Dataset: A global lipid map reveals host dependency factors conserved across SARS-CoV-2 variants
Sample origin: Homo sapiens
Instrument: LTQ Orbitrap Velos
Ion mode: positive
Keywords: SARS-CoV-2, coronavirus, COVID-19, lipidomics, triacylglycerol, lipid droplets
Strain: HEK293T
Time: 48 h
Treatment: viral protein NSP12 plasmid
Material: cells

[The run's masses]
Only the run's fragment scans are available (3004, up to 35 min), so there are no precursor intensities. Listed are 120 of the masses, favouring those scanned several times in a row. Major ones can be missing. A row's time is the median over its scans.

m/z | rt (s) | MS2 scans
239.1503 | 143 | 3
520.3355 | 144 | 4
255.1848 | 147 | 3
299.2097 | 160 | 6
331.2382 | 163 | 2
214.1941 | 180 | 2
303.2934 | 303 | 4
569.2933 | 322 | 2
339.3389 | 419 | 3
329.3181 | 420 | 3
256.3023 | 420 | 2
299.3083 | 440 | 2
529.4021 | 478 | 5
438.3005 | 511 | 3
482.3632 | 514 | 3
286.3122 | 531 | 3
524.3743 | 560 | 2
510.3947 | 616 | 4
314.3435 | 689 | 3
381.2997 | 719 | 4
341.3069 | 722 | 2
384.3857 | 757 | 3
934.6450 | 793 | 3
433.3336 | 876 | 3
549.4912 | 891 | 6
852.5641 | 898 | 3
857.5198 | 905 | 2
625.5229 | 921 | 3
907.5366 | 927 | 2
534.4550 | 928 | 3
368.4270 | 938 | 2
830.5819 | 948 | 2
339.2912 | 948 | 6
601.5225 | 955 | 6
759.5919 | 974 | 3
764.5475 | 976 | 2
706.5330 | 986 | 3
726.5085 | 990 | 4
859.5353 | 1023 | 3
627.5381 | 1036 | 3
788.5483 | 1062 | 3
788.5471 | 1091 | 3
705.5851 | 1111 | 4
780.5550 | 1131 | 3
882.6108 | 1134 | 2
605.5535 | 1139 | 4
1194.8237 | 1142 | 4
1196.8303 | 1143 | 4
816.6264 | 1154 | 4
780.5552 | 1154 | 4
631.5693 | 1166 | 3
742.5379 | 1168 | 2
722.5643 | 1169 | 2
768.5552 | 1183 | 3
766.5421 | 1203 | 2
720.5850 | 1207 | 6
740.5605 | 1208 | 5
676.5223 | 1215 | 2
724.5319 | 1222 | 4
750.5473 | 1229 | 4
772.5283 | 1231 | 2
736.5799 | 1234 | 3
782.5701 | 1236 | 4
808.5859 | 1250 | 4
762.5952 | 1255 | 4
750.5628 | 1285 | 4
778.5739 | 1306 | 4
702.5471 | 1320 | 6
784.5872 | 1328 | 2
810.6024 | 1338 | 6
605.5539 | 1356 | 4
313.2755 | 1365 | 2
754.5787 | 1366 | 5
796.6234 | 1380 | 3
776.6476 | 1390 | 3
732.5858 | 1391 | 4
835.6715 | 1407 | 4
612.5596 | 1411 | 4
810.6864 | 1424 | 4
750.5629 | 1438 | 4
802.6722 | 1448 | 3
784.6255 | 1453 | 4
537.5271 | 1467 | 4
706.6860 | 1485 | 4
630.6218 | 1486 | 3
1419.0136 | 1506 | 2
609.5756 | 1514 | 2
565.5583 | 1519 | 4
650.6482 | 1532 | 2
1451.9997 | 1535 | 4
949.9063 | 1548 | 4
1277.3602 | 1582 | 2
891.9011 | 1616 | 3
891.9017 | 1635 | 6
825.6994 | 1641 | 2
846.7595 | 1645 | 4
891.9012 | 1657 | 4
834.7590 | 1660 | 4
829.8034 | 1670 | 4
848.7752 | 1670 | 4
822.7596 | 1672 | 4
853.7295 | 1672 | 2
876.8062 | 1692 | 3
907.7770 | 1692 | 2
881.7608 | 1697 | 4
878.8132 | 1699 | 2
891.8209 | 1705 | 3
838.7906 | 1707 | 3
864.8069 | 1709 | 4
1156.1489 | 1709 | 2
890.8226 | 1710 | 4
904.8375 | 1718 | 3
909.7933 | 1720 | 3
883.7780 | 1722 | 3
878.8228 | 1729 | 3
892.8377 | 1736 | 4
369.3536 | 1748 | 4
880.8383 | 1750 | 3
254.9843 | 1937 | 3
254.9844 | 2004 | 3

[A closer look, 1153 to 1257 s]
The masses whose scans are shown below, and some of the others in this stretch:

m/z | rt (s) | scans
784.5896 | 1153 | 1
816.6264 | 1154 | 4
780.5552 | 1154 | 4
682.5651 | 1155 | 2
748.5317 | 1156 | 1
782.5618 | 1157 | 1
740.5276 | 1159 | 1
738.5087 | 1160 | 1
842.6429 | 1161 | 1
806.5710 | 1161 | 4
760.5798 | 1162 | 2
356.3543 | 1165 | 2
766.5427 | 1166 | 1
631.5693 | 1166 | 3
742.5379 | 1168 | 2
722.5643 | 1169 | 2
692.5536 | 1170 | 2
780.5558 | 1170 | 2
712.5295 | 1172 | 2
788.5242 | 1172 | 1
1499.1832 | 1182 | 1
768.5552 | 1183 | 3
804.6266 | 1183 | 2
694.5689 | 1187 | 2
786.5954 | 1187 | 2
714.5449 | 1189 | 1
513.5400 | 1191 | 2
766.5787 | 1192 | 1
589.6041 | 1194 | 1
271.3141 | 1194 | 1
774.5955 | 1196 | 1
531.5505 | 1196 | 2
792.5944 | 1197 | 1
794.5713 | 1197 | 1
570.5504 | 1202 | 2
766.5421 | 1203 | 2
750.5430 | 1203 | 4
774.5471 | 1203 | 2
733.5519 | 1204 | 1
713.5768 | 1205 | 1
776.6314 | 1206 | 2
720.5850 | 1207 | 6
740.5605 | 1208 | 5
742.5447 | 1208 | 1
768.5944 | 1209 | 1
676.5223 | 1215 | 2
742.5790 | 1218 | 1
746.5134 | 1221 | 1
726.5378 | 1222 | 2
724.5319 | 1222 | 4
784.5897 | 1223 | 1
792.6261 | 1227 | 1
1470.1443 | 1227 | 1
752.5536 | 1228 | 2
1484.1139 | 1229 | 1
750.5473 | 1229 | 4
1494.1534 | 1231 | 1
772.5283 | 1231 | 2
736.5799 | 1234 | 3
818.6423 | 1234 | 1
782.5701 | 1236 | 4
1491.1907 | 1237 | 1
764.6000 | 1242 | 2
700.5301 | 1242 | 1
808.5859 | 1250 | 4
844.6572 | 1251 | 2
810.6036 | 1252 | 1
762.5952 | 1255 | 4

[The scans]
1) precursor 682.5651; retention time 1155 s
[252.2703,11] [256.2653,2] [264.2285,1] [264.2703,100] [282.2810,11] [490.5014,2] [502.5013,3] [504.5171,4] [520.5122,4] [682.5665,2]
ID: Probably HexCer 34:1;O2, C40H77NO8, as [M+H-H2O]+.
Fragment ions:
  682.5665: C40H76NO7+ precursor
  504.5171: C34H66NO+
  282.2810: C18H36NO+
  264.2703: C18H34N+
  252.2703: C17H34N+

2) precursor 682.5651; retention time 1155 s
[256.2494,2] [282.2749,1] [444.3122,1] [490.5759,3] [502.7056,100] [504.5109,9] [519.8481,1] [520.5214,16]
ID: The ion is C40H76NO7+. This scan alone may not settle the call. Much of the strong signal is not assigned to this ion.

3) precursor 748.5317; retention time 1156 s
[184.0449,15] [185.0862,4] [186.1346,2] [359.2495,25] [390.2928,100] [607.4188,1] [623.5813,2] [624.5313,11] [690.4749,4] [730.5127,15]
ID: Best ion formula, uncertain: C43H75NO7P+.

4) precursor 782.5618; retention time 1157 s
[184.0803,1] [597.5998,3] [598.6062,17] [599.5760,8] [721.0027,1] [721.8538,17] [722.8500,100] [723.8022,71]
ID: Best ion formula, uncertain: C42H80NNaO8P+. The selected precursor is its M+2 isotope peak.

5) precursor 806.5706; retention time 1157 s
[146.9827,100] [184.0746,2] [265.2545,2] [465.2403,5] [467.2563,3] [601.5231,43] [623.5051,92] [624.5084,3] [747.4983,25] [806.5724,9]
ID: Best ion formula, uncertain: C44H82NNaO8P+. Class: Glycerophospholipids.
Fragment ions:
  806.5724: C44H82NNaO8P+ precursor
  747.4983: C41H73NaO8P+ (C3H9N lost)
  601.5231: C39H69O4+
  465.2403: C23H39NaO6P+
  146.9827: C2H5NaO4P+

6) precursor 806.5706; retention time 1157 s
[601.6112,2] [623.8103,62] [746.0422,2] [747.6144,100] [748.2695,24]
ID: Best ion formula, uncertain: C44H82NNaO8P+. This scan alone may not settle the call. Much of the strong signal is not assigned to this ion.

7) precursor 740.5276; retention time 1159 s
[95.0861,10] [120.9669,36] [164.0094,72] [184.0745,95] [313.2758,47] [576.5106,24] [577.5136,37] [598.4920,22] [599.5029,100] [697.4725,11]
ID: The ion is C41H75NO8P+.

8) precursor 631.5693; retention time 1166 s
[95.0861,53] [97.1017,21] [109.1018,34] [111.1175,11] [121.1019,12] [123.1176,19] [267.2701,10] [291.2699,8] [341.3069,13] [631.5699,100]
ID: C41H75O4+; most likely C41H76O5 as [M+H-H2O]+. No structure assigned.
Fragment ions:
  631.5699: C41H75O4+ precursor
  341.3069: C21H41O3+
  291.2699: C20H35O+
  267.2701: C18H35O+
  123.1176: C9H15+
  121.1019: C9H13+
  111.1175: C8H15+
  109.1018: C8H13+
  97.1017: C7H13+
  95.0861: C7H11+

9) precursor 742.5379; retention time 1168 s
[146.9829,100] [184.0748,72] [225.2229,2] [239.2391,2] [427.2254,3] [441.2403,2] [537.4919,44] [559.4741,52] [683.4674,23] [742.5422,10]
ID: Best ion formula, uncertain: C39H78NNaO8P+.
Fragment ions:
  742.5422: C39H78NNaO8P+ precursor
  683.4674: C36H69NaO8P+ (C3H9N lost)
  537.4919: C34H65O4+
  146.9829: C2H5NaO4P+

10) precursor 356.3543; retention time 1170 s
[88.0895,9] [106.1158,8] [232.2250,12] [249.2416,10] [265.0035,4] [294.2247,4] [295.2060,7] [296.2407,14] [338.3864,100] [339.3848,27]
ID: The ion is C22H46NO2+. Much of the strong signal is not assigned to this ion.

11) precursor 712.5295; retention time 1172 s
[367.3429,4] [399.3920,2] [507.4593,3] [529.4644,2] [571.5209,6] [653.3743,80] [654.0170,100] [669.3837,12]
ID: The ion is C38H76NNaO7P+. This scan alone may not settle the call. Much of the strong signal is not assigned to this ion.

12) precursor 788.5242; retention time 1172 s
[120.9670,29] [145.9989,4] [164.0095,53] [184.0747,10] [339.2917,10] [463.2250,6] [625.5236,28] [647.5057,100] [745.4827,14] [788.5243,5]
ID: Best ion formula, uncertain: C43H76NNaO8P+.
Fragment ions:
  788.5243: C43H76NNaO8P+ precursor
  745.4827: C41H71NaO8P+ (C2H5N lost)
  625.5236: C41H69O4+
  463.2250: C23H37NaO6P+
  339.2917: C21H39O3+
  164.0095: C2H8NNaO4P+

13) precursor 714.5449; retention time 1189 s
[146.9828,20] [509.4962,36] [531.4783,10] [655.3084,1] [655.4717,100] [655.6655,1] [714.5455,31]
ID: Probably PC O-30:0, C38H78NO7P, as [M+Na]+.
Fragment ions:
  714.5455: C38H78NNaO7P+ precursor
  655.4717: C35H69NaO7P+ (C3H9N lost)
  531.4783: C33H64NaO3+
  509.4962: C33H65O3+
  146.9828: C2H5NaO4P+

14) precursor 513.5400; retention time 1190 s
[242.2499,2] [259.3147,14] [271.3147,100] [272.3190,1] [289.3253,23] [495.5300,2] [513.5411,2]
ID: Likely inorganic or metal-containing ion. This scan alone may not settle the call.

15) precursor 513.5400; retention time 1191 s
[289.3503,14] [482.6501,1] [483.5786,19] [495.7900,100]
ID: Likely inorganic or metal-containing ion.

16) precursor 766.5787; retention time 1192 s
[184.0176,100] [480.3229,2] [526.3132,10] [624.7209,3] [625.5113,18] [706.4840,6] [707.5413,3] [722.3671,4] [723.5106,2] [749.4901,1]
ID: A weak lead: PC 36:3, C44H82NO8P, [M+H-H2O]+.
Fragment ions:
  625.5113: C40H67NO4+•
  184.0176: C7H7NO3P+

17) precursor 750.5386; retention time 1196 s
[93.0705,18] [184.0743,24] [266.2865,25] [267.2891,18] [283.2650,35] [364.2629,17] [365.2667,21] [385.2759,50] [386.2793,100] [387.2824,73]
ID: By mass alone: 93.0705 C7H9+. No formula scored well. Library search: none.

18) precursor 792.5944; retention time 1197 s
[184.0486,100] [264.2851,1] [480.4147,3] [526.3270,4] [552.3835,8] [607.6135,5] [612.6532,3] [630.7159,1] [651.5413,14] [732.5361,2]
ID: Best ion formula, uncertain: C46H83NO7P+. This scan alone may not settle the call.

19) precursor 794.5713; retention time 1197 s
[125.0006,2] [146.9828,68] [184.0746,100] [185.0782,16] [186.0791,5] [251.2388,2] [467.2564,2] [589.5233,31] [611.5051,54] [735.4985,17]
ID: Best ion formula, uncertain: C43H82NNaO8P+. Class: Glycerophospholipids.
Fragment ions:
  735.4985: C40H73NaO8P+ (C3H9N lost)
  589.5233: C38H69O4+
  146.9828: C2H5NaO4P+

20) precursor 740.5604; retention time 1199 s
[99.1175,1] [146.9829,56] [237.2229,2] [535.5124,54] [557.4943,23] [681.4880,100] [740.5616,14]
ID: A weak lead: PC O-32:1, C40H80NO7P, [M+Na]+.
Fragment ions:
  740.5616: C40H80NNaO7P+ precursor
  681.4880: C37H71NaO7P+ (C3H9N lost)
  557.4943: C35H66NaO3+
  535.5124: C35H67O3+
  146.9829: C2H5NaO4P+

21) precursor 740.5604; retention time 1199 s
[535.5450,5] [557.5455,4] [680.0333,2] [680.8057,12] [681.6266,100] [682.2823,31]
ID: Best ion formula, uncertain: C40H80NNaO7P+. This scan alone may not settle the call. Much of the strong signal is not assigned to this ion.

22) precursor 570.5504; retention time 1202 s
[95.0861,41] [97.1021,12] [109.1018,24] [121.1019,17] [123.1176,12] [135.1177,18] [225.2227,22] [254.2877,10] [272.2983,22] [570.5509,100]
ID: By mass alone: 135.1177 C10H15+, 123.1176 C9H15+, 121.1019 C9H13+, 109.1018 C8H13+, 97.1021 C7H13+, 95.0861 C7H11+. No formula scored well. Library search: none.

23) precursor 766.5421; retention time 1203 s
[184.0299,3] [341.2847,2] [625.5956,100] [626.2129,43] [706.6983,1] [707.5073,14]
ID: The ion is C43H77NO8P+. This scan alone may not settle the call. Much of the strong signal is not assigned to this ion.

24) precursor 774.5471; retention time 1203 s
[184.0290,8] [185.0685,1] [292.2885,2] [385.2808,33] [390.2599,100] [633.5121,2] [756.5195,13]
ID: Best ion formula, uncertain: C45H77NO7P+.

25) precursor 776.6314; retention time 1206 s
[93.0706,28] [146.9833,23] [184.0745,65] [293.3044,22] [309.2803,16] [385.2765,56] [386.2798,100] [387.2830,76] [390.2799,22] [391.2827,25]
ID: By mass alone: 93.0706 C7H9+. No formula scored well. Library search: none.

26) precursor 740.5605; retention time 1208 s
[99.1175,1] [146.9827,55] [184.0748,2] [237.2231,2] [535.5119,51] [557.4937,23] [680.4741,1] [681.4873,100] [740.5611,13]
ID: A weak lead: PC O-32:1, C40H80NO7P, [M+Na]+.
Fragment ions:
  740.5611: C40H80NNaO7P+ precursor
  681.4873: C37H71NaO7P+ (C3H9N lost)
  557.4937: C35H66NaO3+
  535.5119: C35H67O3+
  146.9827: C2H5NaO4P+

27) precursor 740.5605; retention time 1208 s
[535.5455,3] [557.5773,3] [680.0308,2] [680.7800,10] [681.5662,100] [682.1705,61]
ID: Best ion formula, uncertain: C40H80NNaO7P+. This scan alone may not settle the call.

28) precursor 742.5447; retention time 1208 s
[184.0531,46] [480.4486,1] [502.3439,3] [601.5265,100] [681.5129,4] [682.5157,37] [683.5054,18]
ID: [M+H]+ of PE 36:3, C41H76NO8P (rule-based lipid annotation).
Fragment ions:
  683.5054: C39H72O7P+ (C2H5NO lost)

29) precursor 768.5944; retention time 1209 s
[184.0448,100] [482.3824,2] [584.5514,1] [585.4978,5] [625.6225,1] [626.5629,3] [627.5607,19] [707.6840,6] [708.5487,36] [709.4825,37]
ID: The ion is C44H83NO7P+.
Fragment ions:
  708.5487: C42H77O6P+•

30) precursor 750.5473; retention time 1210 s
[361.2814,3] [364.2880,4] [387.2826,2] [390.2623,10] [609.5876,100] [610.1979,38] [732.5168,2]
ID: Best ion formula, uncertain: C43H77NO7P+. Class: Glycerophospholipids.
Fragment ions:
  609.5876: C42H75NO+•
  364.2880: C22H38NO3+

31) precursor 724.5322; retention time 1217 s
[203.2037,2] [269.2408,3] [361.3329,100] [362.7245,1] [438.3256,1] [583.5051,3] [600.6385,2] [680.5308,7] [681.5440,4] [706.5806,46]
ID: The ion is C41H75NO7P+. This scan alone may not settle the call.
Fragment ions:
  361.3329: C21H45O4+

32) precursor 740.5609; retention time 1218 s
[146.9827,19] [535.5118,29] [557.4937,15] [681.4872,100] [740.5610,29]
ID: A weak lead: PC O-32:1, C40H80NO7P, [M+Na]+.
Fragment ions:
  740.5610: C40H80NNaO7P+ precursor
  681.4872: C37H71NaO7P+ (C3H9N lost)
  557.4937: C35H66NaO3+
  535.5118: C35H67O3+
  146.9827: C2H5NaO4P+

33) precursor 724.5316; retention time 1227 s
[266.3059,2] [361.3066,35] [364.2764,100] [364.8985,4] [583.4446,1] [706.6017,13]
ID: The ion is C41H75NO7P+. This scan alone may not settle the call.

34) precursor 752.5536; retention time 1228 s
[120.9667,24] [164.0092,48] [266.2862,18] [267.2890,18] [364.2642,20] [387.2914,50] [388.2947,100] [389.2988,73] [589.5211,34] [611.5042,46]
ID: No formula scored well. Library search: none.

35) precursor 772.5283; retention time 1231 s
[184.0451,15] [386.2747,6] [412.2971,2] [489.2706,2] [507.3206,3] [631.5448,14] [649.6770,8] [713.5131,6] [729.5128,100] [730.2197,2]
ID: Best ion formula, uncertain: C43H76NNaO7P+. This scan alone may not settle the call.

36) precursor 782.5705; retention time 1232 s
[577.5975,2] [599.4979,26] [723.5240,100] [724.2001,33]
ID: A weak lead: PC 34:1, C42H82NO8P, [M+Na]+.

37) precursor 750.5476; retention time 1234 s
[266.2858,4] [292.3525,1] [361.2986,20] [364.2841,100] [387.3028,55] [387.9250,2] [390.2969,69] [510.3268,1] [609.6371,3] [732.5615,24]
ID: The ion is C43H77NO7P+. This scan alone may not settle the call.

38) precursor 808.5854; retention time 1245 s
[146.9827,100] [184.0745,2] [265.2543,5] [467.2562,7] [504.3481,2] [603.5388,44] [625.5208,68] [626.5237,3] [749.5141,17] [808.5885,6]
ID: The ion is C44H84NNaO8P+. Class: Glycerophospholipids.
Fragment ions:
  808.5885: C44H84NNaO8P+ precursor
  749.5141: C41H75NaO8P+ (C3H9N lost)
  603.5388: C39H71O4+
  467.2562: C23H41NaO6P+
  265.2543: C18H33O+
  146.9827: C2H5NaO4P+

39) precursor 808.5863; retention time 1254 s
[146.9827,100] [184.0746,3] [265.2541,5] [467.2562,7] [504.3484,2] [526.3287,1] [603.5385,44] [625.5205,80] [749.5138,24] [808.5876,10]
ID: The ion is C44H84NNaO8P+.
Fragment ions:
  808.5876: C44H84NNaO8P+ precursor
  749.5138: C41H75NaO8P+ (C3H9N lost)
  603.5385: C39H71O4+
  467.2562: C23H41NaO6P+
  265.2541: C18H33O+
  146.9827: C2H5NaO4P+

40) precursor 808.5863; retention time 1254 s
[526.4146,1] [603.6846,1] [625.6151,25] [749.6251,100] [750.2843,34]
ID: The ion is C44H84NNaO8P+. This scan alone may not settle the call. Much of the strong signal is not assigned to this ion.

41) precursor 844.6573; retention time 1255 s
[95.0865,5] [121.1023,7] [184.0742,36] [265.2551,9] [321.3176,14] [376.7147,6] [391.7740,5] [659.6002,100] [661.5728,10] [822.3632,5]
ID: By mass alone: 121.1023 C9H13+, 95.0865 C7H11+. No formula scored well. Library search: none.

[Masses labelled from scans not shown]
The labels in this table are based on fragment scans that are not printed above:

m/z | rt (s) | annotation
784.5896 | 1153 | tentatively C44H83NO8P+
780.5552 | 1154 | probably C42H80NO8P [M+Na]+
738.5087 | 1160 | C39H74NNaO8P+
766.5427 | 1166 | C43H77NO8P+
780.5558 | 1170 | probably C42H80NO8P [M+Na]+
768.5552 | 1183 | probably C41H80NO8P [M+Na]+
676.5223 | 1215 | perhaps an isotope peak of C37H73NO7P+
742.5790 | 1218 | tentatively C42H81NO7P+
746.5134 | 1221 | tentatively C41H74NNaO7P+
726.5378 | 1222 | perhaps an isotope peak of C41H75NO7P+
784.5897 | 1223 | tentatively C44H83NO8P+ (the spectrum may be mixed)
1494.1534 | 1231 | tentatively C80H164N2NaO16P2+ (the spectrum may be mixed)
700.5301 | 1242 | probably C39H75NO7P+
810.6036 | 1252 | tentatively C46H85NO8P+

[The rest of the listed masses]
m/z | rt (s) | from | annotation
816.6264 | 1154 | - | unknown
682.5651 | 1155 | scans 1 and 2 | likely HexCer 34:1;O2, C40H77NO8 [M+H-H2O]+
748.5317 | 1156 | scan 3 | tentatively C43H75NO7P+
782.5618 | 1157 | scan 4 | perhaps an isotope peak of C42H80NNaO8P+
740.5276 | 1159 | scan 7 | probably C41H75NO8P+
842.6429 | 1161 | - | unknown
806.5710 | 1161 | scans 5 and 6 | tentatively C44H82NNaO8P+
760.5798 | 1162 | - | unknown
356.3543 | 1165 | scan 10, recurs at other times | probably C22H46NO2+ (the spectrum may be mixed) (perhaps background, or a peak's tail)
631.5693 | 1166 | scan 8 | probably C41H76O5 [M+H-H2O]+
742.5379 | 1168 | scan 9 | tentatively C39H78NNaO8P+
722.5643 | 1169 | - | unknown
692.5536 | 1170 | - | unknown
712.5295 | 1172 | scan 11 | probably C38H76NNaO7P+ (the spectrum may be mixed)
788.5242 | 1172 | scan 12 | tentatively C43H76NNaO8P+
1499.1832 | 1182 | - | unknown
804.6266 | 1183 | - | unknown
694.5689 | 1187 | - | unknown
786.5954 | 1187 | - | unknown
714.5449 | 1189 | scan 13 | likely PC O-30:0, C38H78NO7P [M+Na]+
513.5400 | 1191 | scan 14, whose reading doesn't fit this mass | unknown
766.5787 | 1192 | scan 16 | tentatively PC 36:3, C44H82NO8P [M+H-H2O]+
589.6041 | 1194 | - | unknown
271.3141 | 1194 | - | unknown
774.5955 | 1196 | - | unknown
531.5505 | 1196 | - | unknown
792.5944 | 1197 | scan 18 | tentatively C46H83NO7P+
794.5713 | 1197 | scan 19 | tentatively C43H82NNaO8P+
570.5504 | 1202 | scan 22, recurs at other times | unknown (perhaps background, or a peak's tail)
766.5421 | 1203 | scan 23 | probably C43H77NO8P+ (the spectrum may be mixed)
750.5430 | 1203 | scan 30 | tentatively C43H77NO7P+
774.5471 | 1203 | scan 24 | tentatively C45H77NO7P+
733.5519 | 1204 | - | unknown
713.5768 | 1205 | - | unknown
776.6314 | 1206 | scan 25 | unknown
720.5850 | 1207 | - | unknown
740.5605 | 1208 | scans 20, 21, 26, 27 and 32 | tentatively PC O-32:1, C40H80NO7P [M+Na]+
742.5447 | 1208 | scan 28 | PE 36:3, C41H76NO8P [M+H]+
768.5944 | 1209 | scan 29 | C44H83NO7P+
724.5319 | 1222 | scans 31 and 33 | probably C41H75NO7P+
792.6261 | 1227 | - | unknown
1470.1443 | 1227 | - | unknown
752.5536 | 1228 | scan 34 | unknown
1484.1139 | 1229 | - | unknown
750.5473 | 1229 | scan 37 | probably C43H77NO7P+
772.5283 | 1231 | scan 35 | tentatively C43H76NNaO7P+
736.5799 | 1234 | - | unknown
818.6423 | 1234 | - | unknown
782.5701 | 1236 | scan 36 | tentatively PC 34:1, C42H82NO8P [M+Na]+
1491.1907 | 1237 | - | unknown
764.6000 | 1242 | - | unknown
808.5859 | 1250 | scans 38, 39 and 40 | C44H84NNaO8P+
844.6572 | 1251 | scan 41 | unknown
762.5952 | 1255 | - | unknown